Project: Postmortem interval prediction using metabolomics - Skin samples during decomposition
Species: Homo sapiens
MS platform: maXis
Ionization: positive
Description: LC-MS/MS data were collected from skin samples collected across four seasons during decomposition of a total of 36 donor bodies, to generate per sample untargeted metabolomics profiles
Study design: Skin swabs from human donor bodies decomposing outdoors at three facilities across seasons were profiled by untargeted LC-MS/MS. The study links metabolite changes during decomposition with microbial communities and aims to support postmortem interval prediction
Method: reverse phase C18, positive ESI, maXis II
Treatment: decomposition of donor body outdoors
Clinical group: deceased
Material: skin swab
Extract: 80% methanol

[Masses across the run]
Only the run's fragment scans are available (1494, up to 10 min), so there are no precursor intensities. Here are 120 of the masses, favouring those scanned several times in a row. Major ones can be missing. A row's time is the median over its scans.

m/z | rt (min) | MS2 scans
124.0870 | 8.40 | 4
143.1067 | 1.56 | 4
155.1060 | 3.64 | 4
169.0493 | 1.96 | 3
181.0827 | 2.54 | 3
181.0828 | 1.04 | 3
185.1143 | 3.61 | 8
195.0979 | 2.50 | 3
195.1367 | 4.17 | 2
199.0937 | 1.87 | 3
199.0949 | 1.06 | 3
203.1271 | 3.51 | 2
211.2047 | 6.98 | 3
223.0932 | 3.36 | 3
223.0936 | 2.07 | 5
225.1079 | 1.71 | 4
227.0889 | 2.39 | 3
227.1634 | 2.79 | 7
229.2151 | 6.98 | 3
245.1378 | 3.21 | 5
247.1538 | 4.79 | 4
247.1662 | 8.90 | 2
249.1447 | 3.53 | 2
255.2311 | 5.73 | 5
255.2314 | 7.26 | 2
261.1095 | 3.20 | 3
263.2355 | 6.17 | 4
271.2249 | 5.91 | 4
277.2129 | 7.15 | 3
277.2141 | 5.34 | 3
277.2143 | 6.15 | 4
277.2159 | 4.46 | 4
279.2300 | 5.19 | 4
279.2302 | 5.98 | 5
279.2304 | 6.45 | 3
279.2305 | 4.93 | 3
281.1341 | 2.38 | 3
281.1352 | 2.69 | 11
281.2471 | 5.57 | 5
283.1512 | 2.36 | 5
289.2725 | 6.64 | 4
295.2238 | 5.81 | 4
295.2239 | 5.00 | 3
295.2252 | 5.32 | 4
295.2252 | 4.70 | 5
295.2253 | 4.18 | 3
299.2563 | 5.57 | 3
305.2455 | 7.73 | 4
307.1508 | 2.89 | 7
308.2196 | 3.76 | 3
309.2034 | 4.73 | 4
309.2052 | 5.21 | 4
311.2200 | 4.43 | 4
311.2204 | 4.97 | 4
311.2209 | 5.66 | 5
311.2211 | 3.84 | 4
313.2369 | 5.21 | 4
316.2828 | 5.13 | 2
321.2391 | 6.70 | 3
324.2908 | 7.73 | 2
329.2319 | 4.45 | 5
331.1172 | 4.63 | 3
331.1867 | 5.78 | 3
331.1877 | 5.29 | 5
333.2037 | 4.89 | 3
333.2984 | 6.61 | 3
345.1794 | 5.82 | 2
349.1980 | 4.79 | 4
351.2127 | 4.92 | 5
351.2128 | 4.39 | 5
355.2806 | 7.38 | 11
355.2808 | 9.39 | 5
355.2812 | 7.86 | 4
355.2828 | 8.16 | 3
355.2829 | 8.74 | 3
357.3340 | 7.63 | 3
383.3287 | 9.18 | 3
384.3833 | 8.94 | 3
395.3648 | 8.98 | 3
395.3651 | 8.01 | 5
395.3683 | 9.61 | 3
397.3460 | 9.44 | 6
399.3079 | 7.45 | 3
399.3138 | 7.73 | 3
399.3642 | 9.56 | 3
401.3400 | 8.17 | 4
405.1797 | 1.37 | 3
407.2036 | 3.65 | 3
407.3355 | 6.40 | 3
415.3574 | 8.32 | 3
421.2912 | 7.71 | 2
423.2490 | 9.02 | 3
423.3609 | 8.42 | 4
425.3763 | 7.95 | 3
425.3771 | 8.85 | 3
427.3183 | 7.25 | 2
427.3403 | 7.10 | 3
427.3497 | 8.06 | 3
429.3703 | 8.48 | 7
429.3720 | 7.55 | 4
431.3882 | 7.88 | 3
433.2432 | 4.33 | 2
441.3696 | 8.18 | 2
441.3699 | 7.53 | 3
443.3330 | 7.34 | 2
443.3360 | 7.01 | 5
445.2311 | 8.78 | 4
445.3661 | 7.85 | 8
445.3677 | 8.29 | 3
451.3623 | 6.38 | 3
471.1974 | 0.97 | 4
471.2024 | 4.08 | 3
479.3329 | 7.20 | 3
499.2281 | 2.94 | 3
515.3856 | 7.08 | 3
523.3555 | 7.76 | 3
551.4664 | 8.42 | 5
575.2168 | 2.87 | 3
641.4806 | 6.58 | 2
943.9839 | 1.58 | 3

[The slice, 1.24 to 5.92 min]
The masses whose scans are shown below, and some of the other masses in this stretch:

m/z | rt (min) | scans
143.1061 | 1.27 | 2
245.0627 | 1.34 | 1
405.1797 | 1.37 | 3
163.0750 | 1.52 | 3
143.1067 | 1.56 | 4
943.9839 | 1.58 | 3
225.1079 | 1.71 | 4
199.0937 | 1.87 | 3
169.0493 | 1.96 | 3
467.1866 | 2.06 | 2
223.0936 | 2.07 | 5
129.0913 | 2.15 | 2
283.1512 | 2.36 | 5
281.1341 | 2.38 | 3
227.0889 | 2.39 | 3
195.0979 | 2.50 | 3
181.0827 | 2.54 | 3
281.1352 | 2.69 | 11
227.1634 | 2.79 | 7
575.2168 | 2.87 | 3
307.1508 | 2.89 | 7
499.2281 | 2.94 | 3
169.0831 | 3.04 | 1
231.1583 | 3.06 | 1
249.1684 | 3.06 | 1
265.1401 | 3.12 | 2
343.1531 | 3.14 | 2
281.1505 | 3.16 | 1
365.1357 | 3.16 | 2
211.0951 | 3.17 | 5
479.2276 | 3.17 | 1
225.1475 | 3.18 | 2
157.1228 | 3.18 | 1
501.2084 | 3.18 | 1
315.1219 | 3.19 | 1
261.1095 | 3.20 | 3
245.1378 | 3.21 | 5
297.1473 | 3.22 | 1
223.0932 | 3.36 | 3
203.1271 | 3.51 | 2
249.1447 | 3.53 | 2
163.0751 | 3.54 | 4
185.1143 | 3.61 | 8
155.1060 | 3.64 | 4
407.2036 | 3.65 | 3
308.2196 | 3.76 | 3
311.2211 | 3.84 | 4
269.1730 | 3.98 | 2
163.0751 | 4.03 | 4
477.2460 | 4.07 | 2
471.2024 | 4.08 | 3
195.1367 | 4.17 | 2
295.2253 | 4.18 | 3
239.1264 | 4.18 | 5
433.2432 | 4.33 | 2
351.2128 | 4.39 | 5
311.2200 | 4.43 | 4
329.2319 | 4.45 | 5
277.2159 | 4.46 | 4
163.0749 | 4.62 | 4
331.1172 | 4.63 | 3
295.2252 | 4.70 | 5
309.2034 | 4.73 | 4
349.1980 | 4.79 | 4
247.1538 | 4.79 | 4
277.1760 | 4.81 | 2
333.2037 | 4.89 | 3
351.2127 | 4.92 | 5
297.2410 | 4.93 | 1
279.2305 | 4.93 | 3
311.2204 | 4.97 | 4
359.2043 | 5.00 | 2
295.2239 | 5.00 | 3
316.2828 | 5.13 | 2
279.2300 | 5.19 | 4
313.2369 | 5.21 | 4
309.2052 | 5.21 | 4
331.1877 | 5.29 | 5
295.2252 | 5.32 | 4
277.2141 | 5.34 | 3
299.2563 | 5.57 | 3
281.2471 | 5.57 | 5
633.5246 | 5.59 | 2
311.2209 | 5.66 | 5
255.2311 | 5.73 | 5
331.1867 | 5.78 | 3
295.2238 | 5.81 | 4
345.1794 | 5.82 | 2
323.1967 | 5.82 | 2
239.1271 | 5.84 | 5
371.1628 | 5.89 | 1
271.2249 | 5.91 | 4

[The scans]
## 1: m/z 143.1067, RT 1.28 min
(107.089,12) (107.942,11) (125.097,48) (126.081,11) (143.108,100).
Likely formula C8H14O2 ([M+H]+, ion C8H15O2+). (p = 0.91).
Annotated peaks:
  143.108 = precursor
  125.097 = C8H13O+
Chance of each structure for C8H14O2 [M+H]+:
  gamma-Octanolactone, CCCCC1CCC(=O)O1: 32%
  2,2,4,4-tetramethyloxolan-3-one, CC1(C)COC(C)(C)C1=O: 8%
  2-methyl-5-propyl-3H-furan-2-ol, CCCC1=CCC(C)(O)O1: 6%
  none of these: 54%

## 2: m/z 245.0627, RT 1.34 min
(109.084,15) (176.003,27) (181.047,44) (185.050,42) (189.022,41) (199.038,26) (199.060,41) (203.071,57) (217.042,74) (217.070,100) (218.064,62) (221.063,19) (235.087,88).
Mass differences fit CO to 217.070, CH2O2 to 199.060, CH2O2 + H2O to 181.047.

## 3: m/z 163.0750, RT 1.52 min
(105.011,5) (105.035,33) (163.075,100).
Composition C10H11O2+; not identified further. (p = 0.99).
Annotated peaks:
  163.075 = precursor
  105.035 = C7H5O+
Chance of each structure:
  Benzoylacetone, CC(=O)CC(=O)c1ccccc1 as [M+H]+: 23%
  Allyl benzoate, C=CCOC(=O)c1ccccc1 as [M+H]+: 10%
  3-hydroxypropyl benzoate, O=C(OCCCO)c1ccccc1 as [M+H-H2O]+: 9%
  none of these: 58%

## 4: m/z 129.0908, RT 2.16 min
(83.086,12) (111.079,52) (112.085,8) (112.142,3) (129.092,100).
Likely formula C7H12O2 ([M+H]+, ion C7H13O2+). (p = 0.94).
Annotated peaks:
  129.092 = precursor
  111.079 = C7H11O+
  83.086 = C6H11+
Chance of each structure for C7H12O2 [M+H]+:
  5-propyloxolan-2-one, CCCC1CCC(=O)O1: 15%
  3-Methyl-2-hexenoic acid, CCCC(C)=CC(=O)O: 3%
  CC1CCC(=O)OC1C: 3%
  none of these: 79%

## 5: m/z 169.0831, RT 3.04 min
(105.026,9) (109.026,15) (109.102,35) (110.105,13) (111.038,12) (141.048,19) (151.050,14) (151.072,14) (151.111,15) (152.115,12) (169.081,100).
Mass differences fit H2O to 151.072.

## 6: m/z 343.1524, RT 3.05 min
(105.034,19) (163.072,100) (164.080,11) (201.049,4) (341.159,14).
Composition C20H23O5+; not identified further. This scan alone may not settle the call. Some main peaks are unassigned, so the spectrum may be mixed.

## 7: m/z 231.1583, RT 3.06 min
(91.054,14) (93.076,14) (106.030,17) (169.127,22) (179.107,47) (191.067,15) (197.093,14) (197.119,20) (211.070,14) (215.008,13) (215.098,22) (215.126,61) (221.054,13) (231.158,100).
Tentative composition C12H23O4+. Another ion of the same compound would help confirm this.

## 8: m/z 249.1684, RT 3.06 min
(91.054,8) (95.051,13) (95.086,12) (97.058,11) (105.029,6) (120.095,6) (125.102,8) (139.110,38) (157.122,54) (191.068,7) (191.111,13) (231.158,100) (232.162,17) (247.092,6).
A weak lead: MG 9:0;O, C12H24O5, [M+H]+. (p = 0.57).
Annotated peaks:
  231.158 = C12H23O4+
  157.122 = C9H17O2+
  139.110 = C9H15O+
  95.086 = C7H11+
  91.054 = C7H7+

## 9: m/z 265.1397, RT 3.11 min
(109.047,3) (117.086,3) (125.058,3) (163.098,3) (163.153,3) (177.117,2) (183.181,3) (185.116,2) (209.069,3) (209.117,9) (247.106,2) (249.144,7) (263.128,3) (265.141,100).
Tentative composition C15H21O4+. This scan alone may not settle the call.

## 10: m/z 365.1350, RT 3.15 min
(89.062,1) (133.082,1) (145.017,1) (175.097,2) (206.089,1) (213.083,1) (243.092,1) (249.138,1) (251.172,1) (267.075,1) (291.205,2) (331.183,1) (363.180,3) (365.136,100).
Composition C20H22NaO5+; not identified further. Another ion of the same compound would help confirm this.

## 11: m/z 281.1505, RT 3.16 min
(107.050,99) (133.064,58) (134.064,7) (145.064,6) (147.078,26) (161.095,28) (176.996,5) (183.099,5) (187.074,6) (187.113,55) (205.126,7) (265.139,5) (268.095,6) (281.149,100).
Candidate ion formulas, none certain: C14H21N2O4+, score 0.24.

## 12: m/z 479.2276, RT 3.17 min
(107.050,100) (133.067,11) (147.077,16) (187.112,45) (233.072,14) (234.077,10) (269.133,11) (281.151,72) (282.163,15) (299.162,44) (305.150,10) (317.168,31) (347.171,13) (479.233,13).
Tentatively OCC1OC(OC(CCc2ccc(O)cc2)CC(O)CCc2ccc(O)cc2)C(O)C(O)C1O or a related isomer (C25H34O9, [M+H]+). (p = 0.51).
Annotated peaks:
  479.233 = precursor
  347.171 = C16H27O8+
  299.162 = C19H23O3+
  281.151 = C19H21O2+
  187.112 = C13H15O+
  107.050 = C7H7O+
Chance of each structure for C25H34O9 [M+H]+:
  OCC1OC(OC(CCc2ccc(O)cc2)CC(O)CCc2ccc(O)cc2)C(O)C(O)C1O: 31%
  OCC1OC(OC(CCc2ccc(O)cc2)C(O)CCCc2ccc(O)cc2)C(O)C(O)C1O: 4%
  none of these: 65%

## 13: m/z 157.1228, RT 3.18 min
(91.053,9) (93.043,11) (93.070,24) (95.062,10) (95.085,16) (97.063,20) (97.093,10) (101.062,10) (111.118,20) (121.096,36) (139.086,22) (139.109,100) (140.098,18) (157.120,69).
Mass differences fit NH3 to 140.098, CH2O2 to 111.118. By mass alone: 111.118 C8H15+.

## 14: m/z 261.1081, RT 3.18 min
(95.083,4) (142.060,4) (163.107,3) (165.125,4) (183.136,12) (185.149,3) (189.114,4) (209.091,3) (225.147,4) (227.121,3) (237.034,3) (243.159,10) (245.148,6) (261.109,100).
Tentative composition C13H18NaO4+. Another ion of the same compound would help confirm this.

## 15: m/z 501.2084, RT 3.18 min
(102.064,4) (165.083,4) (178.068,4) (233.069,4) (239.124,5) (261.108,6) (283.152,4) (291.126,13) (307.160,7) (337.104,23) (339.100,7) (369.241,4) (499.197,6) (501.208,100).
Elutes with scan 12, and together they fit one molecule, C25H34O9, as [M+H]+ there and [M+Na]+ here. That would make the ion C25H34NaO9+.
Annotated peaks:
  501.208 = precursor
  337.104 = C18H18NaO5+
  261.108 = C13H18NaO4+
  239.124 = C11H20NaO4+

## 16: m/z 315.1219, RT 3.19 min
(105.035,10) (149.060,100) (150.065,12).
Likely Diethylene glycol dibenzoate, O=C(OCCOCCOC(=O)c1ccccc1)c1ccccc1 (C18H18O5, [M+H]+). This scan alone may not settle the call. (p = 0.83).
Annotated peaks:
  149.060 = C9H9O2+ (*CCOC(=O)c1ccccc1)
  105.035 = C7H5O+ benzoyl
Chance of each structure for C18H18O5 [M+H]+:
  Diethylene glycol dibenzoate, O=C(OCCOCCOC(=O)c1ccccc1)c1ccccc1: 83%
  none of these: 17%

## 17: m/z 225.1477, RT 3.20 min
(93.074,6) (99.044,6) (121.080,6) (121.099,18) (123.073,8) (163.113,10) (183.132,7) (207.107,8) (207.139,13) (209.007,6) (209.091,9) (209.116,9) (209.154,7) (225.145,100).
Mass differences fit H2O to 207.139.

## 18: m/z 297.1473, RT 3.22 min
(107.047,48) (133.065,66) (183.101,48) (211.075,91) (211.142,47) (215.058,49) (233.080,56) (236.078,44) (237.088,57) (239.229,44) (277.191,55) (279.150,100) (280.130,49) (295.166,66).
Composition C19H21O3+; not identified further. This scan alone may not settle the call. Some main peaks are unassigned, so the spectrum may be mixed.

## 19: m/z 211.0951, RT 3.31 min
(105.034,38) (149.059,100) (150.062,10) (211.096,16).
Likely 2-(2-Hydroxyethoxy)ethyl benzoate, O=C(OCCOCCO)c1ccccc1 (C11H14O4, [M+H]+). (p = 0.76). Class: Benzene and substituted derivatives.
Annotated peaks:
  211.096 = precursor
  149.059 = C9H9O2+ (*CCOC(=O)c1ccccc1)
  105.034 = C7H5O+ benzoyl
Chance of each structure for C11H14O4 [M+H]+:
  2-(2-Hydroxyethoxy)ethyl benzoate, O=C(OCCOCCO)c1ccccc1: 76%
  none of these: 24%

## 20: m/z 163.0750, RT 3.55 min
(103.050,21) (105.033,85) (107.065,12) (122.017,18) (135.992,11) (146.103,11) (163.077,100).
Likely formula C10H10O2 ([M+H]+, ion C10H11O2+). (p = 0.95).
Annotated peaks:
  163.077 = precursor
  105.033 = C7H5O+
Chance of each structure for C10H10O2 [M+H]+:
  Benzoylacetone, CC(=O)CC(=O)c1ccccc1: 41%
  [6-(2-methoxyethenyl)cyclohexa-2,4-dien-1-ylidene]methanone, COC=CC1C=CC=CC1=C=O: 12%
  Allyl benzoate, C=CCOC(=O)c1ccccc1: 9%
  none of these: 38%

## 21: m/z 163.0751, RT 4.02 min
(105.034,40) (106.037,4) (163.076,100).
Composition C10H11O2+; not identified further. Possibly formed in the source. (p = 1.00).
Annotated peaks:
  163.076 = precursor
  105.034 = C7H5O+

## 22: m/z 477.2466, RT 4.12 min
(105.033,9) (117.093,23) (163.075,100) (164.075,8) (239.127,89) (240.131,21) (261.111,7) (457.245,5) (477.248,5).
Composition C26H37O8+; not identified further. (p = 0.99).
Annotated peaks:
  477.248 = precursor
  261.111 = C15H17O4+
  239.127 = C13H19O4+
  163.075 = C10H11O2+
  117.093 = C6H13O2+
  105.033 = C7H5O+

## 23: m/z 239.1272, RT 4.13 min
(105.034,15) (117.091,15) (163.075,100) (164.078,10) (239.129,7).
Likely formula C13H18O4 ([M+H]+, ion C13H19O4+). (p = 0.99). Class: Benzene and substituted derivatives.
Annotated peaks:
  239.129 = precursor
  163.075 = C10H11O2+
  117.091 = C6H13O2+
  105.034 = C7H5O+

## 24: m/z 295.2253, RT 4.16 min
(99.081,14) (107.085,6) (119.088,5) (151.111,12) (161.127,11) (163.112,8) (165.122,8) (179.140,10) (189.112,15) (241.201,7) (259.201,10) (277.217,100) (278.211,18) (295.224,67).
Likely formula C18H30O3 ([M+H]+, ion C18H31O3+). (p = 0.94). Class: Fatty Acyls.
Annotated peaks:
  295.224 = precursor
  277.217 = C18H29O2+
  163.112 = C11H15O+
  151.111 = C10H15O+
  107.085 = C8H11+
  99.081 = C6H11O+

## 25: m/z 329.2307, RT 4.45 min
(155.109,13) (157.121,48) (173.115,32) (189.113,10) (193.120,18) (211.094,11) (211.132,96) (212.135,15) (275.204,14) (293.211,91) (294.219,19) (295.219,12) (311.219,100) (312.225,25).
Likely formula C18H32O5 ([M+H]+, ion C18H33O5+). (p = 0.82).
Annotated peaks:
  311.219 = C18H31O4+
  293.211 = C18H29O3+
  275.204 = C18H27O2+
  211.132 = C12H19O3+
  189.113 = C9H17O4+
  173.115 = C9H17O3+
  157.121 = C9H17O2+

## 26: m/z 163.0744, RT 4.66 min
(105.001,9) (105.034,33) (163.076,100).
Composition C10H11O2+; not identified further. (p = 1.00).
Annotated peaks:
  163.076 = precursor
  105.034 = C7H5O+
Chance of each structure:
  Benzoylacetone, CC(=O)CC(=O)c1ccccc1 as [M+H]+: 16%
  Allyl benzoate, C=CCOC(=O)c1ccccc1 as [M+H]+: 16%
  3-hydroxypropyl benzoate, O=C(OCCCO)c1ccccc1 as [M+H-H2O]+: 5%
  none of these: 63%

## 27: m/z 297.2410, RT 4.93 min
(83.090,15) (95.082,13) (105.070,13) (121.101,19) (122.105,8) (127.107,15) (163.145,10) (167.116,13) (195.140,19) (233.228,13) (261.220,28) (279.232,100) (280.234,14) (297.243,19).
Composition C18H33O3+; not identified further. (p = 0.98).
Annotated peaks:
  297.243 = precursor
  279.232 = C18H31O2+
  261.220 = C18H29O+
  233.228 = C17H29+
  121.101 = C9H13+
  105.070 = C8H9+

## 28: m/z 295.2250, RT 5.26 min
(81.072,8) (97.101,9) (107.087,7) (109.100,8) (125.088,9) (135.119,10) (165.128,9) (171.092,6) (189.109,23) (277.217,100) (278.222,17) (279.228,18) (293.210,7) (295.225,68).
Composition C18H31O3+; not identified further. (p = 1.00).
Annotated peaks:
  295.225 = precursor
  277.217 = C18H29O2+
  165.128 = C11H17O+
  109.100 = C8H13+
  107.087 = C8H11+
  97.101 = C7H13+
  81.072 = C6H9+

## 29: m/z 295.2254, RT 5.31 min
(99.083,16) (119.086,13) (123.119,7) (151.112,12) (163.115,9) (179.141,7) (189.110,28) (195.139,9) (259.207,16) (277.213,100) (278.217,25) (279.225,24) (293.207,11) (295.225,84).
Composition C18H31O3+; not identified further. (p = 1.00).
Annotated peaks:
  295.225 = precursor
  277.213 = C18H29O2+
  259.207 = C18H27O+
  195.139 = C12H19O2+
  179.141 = C12H19O+
  151.112 = C10H15O+
  119.086 = C9H11+

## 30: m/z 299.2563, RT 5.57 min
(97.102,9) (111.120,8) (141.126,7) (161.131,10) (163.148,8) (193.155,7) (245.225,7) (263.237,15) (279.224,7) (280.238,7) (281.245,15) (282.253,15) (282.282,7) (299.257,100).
Composition C18H35O3+; not identified further. (p = 0.94).
Annotated peaks:
  299.257 = precursor
  281.245 = C18H33O2+
  263.237 = C18H31O+
  245.225 = C18H29+
  163.148 = C12H19+
  161.131 = C12H17+
  141.126 = C9H17O+
  97.102 = C7H13+

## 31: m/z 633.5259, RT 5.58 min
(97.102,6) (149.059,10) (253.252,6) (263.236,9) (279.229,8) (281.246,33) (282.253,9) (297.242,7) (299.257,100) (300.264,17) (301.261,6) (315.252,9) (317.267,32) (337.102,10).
Composition C36H73O8+; not identified further. (p = 1.00). Class: Fatty Acyls.
Annotated peaks:
  317.267 = C18H37O4+
  315.252 = C18H35O4+
  299.257 = C18H35O3+
  297.242 = C18H33O3+
  281.246 = C18H33O2+
  279.229 = C18H31O2+
  263.236 = C18H31O+
  253.252 = C17H33O+
  149.059 = C9H9O2+
  97.102 = C7H13+

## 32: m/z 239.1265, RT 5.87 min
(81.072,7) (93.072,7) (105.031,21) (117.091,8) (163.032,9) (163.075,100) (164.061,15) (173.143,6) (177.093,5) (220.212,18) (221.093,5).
Likely formula C13H18O4 ([M+H]+, ion C13H19O4+). (p = 0.91).
Annotated peaks:
  177.093 = C11H13O2+
  163.075 = C10H11O2+
  117.091 = C6H13O2+
  93.072 = C7H9+

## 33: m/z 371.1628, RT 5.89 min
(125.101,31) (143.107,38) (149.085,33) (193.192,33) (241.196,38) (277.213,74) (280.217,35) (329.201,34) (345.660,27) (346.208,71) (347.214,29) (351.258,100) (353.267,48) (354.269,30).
No confident match or formula.

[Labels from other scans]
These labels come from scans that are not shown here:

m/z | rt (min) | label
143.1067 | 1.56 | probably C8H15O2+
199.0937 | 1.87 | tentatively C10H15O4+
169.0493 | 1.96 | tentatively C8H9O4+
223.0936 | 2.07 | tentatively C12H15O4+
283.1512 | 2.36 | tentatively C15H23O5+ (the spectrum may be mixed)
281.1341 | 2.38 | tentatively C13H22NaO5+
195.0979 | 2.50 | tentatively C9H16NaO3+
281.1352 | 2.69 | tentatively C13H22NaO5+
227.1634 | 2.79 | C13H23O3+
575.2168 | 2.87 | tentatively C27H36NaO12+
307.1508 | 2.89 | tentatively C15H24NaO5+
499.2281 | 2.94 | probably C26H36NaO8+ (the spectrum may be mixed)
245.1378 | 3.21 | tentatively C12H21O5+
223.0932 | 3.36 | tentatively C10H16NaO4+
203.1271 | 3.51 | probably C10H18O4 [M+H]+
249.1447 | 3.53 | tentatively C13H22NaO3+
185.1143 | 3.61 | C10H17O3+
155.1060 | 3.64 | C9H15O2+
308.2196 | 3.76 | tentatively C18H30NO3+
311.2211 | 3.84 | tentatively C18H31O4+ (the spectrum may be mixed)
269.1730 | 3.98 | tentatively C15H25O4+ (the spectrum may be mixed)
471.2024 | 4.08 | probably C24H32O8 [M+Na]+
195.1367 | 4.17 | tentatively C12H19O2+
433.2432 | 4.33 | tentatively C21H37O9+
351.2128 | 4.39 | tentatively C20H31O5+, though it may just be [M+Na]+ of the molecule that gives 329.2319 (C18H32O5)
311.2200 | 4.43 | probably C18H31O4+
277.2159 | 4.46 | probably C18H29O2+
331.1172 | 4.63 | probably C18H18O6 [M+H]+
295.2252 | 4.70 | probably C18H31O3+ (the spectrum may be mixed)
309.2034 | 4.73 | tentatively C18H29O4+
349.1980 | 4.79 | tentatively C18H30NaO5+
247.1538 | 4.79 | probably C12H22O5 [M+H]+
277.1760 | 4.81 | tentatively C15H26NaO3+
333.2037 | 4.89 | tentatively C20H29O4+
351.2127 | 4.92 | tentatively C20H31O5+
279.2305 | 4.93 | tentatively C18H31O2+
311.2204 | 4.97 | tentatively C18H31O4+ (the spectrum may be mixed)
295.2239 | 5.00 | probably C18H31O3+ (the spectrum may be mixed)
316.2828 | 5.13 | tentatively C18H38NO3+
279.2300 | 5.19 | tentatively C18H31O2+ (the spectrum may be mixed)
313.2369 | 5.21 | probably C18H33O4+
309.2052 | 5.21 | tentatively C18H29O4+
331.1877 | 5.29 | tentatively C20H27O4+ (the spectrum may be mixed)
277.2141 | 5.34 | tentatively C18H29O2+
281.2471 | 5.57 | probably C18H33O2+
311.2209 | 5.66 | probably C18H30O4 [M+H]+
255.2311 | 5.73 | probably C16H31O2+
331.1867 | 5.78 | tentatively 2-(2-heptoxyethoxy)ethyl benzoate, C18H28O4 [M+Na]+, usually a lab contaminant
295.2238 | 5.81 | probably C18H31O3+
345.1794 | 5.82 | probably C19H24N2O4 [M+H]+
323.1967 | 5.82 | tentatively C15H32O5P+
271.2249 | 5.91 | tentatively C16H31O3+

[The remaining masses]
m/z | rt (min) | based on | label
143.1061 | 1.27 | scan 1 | probably C8H14O2 [M+H]+
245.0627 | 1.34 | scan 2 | unlabelled
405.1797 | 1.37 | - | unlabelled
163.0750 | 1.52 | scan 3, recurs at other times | C10H11O2+ (perhaps background, or a peak's tail)
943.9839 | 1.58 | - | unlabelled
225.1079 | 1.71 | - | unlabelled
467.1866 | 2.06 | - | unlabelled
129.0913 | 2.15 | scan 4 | probably C7H12O2 [M+H]+
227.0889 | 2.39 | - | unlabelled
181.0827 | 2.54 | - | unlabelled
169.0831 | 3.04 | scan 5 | unlabelled
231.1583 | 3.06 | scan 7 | tentatively C12H23O4+
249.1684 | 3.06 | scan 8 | tentatively MG 9:0;O, C12H24O5 [M+H]+
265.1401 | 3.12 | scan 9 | tentatively C15H21O4+
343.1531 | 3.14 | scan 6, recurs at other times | probably C20H23O5+ (the spectrum may be mixed) (perhaps background, or a peak's tail)
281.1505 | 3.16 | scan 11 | unlabelled
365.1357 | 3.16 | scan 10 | probably C20H22NaO5+
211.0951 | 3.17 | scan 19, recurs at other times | likely 2-(2-Hydroxyethoxy)ethyl benzoate, C11H14O4 [M+H]+, usually a lab contaminant (perhaps background, or a peak's tail)
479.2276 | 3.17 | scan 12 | tentatively OCC1OC(OC(CCc2ccc(O)cc2)CC(O)CCc2ccc(O)cc2)C(O)C(O)C1O or an isomer, C25H34O9 [M+H]+
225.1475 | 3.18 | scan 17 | unlabelled
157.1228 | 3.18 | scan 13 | unlabelled
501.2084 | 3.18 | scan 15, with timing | probably [M+Na]+ of the molecule that gives 479.2276 (C25H34O9)
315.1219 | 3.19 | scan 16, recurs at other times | likely Diethylene glycol dibenzoate, C18H18O5 [M+H]+, usually a lab contaminant (perhaps background, or a peak's tail)
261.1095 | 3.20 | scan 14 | tentatively C13H18NaO4+
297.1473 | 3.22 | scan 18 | probably C19H21O3+ (the spectrum may be mixed)
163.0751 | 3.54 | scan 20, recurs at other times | probably C10H10O2 [M+H]+ (perhaps background, or a peak's tail)
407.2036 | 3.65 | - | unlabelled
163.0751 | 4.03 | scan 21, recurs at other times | C10H11O2+ (perhaps background, or a peak's tail)
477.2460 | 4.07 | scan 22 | C26H37O8+
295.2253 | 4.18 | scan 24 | probably C18H30O3 [M+H]+
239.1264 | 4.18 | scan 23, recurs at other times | probably C13H18O4 [M+H]+ (perhaps background, or a peak's tail)
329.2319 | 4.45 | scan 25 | probably C18H32O5 [M+H]+
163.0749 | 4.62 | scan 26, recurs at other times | C10H11O2+ (perhaps background, or a peak's tail)
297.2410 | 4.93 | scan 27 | C18H33O3+
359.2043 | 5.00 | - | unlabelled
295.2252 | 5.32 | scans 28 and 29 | C18H31O3+
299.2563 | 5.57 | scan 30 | C18H35O3+
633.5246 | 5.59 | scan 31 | C36H73O8+
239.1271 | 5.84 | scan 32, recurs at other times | probably C13H18O4 [M+H]+ (perhaps background, or a peak's tail)
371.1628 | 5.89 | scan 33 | unlabelled

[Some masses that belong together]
- At 3.17 min, 2 masses probably come from one molecule, tentatively OCC1OC(OC(CCc2ccc(O)cc2)CC(O)CCc2ccc(O)cc2)C(O)C(O)C1O or an isomer (C25H34O9): 479.2276 [M+H]+ and 501.2084 [M+Na]+.